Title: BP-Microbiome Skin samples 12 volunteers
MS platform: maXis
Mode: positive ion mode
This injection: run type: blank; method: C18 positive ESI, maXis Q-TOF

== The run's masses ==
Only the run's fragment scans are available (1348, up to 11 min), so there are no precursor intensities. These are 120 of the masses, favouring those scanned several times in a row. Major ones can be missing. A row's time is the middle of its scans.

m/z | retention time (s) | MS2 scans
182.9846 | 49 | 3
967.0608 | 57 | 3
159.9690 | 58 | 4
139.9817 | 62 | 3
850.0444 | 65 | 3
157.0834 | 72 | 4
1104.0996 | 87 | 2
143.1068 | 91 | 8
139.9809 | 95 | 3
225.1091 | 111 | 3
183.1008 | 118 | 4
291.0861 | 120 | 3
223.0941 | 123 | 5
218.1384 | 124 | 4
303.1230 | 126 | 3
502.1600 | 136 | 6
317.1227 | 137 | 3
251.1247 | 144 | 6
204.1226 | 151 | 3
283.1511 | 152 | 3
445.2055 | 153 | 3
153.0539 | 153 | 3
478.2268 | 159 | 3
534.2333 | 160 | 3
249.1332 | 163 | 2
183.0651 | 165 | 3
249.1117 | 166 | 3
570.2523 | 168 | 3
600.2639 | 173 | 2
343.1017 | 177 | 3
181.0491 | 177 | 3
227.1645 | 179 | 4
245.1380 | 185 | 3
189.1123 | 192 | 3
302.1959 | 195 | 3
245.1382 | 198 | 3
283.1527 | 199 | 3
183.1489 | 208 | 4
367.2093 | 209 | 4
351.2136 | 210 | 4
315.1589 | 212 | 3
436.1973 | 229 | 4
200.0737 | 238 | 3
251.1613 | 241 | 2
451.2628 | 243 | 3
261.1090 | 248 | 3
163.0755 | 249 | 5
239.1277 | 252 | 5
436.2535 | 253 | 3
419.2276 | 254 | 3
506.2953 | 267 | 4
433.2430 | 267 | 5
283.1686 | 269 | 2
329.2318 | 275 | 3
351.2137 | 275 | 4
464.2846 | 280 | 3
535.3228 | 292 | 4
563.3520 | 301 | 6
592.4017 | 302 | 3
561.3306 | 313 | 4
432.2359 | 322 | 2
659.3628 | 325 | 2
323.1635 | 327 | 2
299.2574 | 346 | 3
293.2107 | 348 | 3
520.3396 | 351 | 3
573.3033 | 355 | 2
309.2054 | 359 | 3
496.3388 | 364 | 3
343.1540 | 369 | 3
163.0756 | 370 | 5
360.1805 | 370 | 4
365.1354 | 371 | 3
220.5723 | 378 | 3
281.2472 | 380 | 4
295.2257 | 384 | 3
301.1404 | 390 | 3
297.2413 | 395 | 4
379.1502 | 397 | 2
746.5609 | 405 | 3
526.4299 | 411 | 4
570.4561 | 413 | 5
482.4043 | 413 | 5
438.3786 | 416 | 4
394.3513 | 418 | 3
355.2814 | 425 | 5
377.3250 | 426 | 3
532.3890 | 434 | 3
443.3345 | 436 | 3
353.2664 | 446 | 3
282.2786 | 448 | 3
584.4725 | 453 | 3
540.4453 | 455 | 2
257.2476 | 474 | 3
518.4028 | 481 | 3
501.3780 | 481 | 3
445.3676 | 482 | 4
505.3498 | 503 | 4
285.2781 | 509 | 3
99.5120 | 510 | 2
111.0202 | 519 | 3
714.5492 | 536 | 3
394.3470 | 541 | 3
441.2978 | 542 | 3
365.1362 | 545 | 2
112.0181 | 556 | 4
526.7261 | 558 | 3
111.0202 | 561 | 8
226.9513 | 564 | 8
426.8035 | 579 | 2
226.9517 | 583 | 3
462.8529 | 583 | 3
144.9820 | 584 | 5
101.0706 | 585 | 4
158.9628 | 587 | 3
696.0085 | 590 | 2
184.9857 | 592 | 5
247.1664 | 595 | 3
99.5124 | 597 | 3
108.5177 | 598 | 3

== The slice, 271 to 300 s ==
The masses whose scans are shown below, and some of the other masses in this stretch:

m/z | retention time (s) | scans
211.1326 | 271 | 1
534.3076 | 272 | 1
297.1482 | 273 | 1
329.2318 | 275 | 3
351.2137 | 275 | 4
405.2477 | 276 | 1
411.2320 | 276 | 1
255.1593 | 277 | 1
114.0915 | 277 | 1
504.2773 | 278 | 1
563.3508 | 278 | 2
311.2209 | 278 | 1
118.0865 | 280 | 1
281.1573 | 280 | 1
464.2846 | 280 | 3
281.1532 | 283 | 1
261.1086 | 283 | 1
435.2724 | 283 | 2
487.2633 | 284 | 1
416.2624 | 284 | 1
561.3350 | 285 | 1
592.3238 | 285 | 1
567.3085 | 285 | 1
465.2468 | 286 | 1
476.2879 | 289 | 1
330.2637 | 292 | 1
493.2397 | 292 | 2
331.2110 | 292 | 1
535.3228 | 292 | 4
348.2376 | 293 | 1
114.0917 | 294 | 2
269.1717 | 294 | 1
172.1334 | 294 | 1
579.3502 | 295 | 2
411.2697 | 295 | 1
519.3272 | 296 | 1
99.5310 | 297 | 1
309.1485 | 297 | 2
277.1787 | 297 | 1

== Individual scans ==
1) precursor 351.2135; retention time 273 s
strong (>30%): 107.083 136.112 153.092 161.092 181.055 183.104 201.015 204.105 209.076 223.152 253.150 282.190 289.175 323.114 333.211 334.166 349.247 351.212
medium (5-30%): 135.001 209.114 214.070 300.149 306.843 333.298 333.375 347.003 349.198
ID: Best ion formula, uncertain: C18H32NaO5+. This ion alone may not settle the call. Some main peaks are unassigned, so the spectrum may be mixed.

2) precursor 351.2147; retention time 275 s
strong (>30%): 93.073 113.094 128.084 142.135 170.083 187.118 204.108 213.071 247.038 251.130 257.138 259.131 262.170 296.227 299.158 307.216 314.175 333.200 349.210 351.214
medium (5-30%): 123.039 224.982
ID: Best ion formula, uncertain: C18H32NaO5+. This ion alone may not settle the call. Some main peaks are unassigned, so the spectrum may be mixed.

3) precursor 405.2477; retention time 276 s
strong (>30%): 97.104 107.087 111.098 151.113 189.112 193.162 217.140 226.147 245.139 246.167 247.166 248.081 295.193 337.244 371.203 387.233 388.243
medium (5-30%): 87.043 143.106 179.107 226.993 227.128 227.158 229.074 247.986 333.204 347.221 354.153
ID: Small ions: 87.043 C4H7O2+.

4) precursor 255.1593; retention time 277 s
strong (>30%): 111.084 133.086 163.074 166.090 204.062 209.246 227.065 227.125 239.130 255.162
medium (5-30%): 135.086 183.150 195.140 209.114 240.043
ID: Best ion formula, uncertain: C14H23O4+. This scan alone may not settle the call. Some main peaks are unassigned, so the spectrum may be mixed.

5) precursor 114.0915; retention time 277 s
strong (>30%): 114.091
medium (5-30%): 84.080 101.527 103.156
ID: Composition C6H12NO+; not identified further. This scan alone may not settle the call.

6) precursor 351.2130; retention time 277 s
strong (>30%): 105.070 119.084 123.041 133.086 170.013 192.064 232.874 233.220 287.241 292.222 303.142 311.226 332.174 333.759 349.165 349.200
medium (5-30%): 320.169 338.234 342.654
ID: Mass differences fit CH5N to 320.169. Small ions: 105.070 C8H9+.

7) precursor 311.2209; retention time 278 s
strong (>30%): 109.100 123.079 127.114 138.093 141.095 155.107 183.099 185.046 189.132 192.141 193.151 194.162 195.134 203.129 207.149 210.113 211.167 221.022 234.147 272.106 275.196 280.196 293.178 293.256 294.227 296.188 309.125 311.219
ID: Best ion formula, uncertain: C18H31O4+. This scan alone may not settle the call. Some main peaks are unassigned, so the spectrum may be mixed.

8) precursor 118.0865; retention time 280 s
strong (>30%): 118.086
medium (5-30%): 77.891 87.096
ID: Best ion formula, uncertain: C5H12NO2+. This scan alone may not settle the call.

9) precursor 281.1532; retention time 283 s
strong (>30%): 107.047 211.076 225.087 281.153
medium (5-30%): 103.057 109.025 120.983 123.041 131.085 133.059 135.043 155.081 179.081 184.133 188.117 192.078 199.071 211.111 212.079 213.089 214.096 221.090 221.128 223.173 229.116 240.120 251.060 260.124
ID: Best ion formula, uncertain: C19H21O2+. Some main peaks are unassigned, so the spectrum may be mixed.

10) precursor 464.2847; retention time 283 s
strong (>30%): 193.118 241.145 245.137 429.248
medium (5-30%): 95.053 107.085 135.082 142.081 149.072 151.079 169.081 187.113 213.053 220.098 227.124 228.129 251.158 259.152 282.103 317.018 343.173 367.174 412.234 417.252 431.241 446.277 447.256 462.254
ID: Mass differences fit NH3 to 447.256, H2O + NH3 to 429.248.

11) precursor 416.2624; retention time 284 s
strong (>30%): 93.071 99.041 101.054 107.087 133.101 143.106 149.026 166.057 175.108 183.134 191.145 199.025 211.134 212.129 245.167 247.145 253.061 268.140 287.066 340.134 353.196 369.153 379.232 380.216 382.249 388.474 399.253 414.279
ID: Small ions: 133.101 C10H13+, 93.071 C7H9+.

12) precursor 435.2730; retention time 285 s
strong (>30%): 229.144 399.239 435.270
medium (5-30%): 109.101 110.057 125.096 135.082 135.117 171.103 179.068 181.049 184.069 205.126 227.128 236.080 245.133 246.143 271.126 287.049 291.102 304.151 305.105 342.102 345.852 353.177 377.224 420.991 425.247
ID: Small ions: 109.101 C8H13+.

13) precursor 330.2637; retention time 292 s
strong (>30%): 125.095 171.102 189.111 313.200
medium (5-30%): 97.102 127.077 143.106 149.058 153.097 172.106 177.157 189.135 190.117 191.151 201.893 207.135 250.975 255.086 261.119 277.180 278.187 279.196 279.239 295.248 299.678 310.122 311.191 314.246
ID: Best ion formula, uncertain: C18H36NO4+. Some main peaks are unassigned, so the spectrum may be mixed.

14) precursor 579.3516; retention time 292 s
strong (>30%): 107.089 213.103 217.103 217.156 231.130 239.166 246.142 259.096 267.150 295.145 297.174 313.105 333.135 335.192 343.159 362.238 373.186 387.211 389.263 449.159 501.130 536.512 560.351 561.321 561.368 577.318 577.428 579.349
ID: Best ion formula, uncertain: C27H56KO10+. This ion alone may not settle the call.

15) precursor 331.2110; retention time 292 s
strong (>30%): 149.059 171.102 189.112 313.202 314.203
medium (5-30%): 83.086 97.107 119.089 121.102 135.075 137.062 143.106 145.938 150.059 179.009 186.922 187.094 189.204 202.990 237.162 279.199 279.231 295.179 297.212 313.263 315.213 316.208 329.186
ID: Best ion formula, uncertain: C17H31O6+. Some main peaks are unassigned, so the spectrum may be mixed.

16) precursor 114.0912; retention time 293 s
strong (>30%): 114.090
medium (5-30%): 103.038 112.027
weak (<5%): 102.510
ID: Best ion formula, uncertain: C6H12NO+. This scan alone may not settle the call.

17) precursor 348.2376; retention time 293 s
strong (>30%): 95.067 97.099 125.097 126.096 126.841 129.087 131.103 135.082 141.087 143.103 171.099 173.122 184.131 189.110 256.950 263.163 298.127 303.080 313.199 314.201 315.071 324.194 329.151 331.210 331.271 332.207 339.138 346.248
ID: Best ion formula, uncertain: C17H34NO6+. Some main peaks are unassigned, so the spectrum may be mixed.

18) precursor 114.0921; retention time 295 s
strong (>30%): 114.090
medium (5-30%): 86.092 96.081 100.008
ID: Likely formula C6H11NO ([M+H]+, ion C6H12NO+).

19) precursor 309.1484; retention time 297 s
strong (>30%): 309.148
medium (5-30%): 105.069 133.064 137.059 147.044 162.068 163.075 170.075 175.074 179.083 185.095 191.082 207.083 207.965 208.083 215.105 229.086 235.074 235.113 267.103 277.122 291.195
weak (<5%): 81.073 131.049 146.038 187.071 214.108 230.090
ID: Best ion formula, uncertain: C20H21O3+.
Peak assignments:
m/z 309.148 C20H21O3+ precursor
m/z 277.122 C19H17O2+ (loss of CH4O)
m/z 267.103 C17H15O3+ (loss of C3H6)
m/z 235.113 C17H15O+ (loss of C3H6O2)
m/z 235.074 C16H11O2+ (loss of C4H10O)
m/z 229.086 C14H13O3+ (loss of C6H8)
m/z 215.105 C14H15O2+ (loss of C6H6O)
m/z 185.095 C13H13O+
m/z 175.074 C11H11O2+
m/z 163.075 C10H11O2+
m/z 147.044 C9H7O2+
m/z 137.059 C8H9O2+
m/z 133.064 C9H9O+
m/z 131.049 C9H7O+
m/z 105.069 C8H9+

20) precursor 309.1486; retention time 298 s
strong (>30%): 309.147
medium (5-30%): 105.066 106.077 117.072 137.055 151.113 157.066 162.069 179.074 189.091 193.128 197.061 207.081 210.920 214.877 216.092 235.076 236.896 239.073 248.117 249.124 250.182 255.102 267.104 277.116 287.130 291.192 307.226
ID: Best ion formula, uncertain: C20H21O3+.

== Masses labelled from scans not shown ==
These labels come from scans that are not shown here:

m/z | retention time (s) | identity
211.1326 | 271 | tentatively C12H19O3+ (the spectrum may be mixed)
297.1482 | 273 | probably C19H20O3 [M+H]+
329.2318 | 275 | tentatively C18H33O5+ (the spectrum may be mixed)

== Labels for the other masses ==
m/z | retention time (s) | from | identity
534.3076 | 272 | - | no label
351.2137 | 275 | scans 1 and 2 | tentatively C18H32NaO5+ (the spectrum may be mixed)
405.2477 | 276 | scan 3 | no label
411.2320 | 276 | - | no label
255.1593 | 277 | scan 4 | tentatively C14H23O4+ (the spectrum may be mixed)
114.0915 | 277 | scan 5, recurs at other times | probably C6H12NO+ (perhaps background, or a peak's tail)
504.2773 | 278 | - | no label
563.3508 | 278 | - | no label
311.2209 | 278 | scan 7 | tentatively C18H31O4+ (the spectrum may be mixed)
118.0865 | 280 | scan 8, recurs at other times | tentatively C5H12NO2+ (perhaps background, or a peak's tail)
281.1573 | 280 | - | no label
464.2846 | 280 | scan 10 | no label
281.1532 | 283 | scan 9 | tentatively C19H21O2+ (the spectrum may be mixed)
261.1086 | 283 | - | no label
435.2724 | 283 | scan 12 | no label
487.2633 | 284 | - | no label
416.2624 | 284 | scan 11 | no label
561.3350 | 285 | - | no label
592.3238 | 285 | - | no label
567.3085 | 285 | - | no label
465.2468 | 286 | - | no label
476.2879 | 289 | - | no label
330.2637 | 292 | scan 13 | tentatively C18H36NO4+ (the spectrum may be mixed)
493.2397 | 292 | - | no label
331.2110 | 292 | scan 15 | tentatively C17H31O6+ (the spectrum may be mixed)
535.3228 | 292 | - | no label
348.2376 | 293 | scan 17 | tentatively C17H34NO6+ (the spectrum may be mixed)
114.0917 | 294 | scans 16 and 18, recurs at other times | probably C6H11NO [M+H]+ (perhaps background, or a peak's tail)
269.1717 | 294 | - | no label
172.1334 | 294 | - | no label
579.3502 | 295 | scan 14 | tentatively C27H56KO10+
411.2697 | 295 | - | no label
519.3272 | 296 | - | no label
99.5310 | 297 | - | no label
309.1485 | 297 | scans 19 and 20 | tentatively C20H21O3+
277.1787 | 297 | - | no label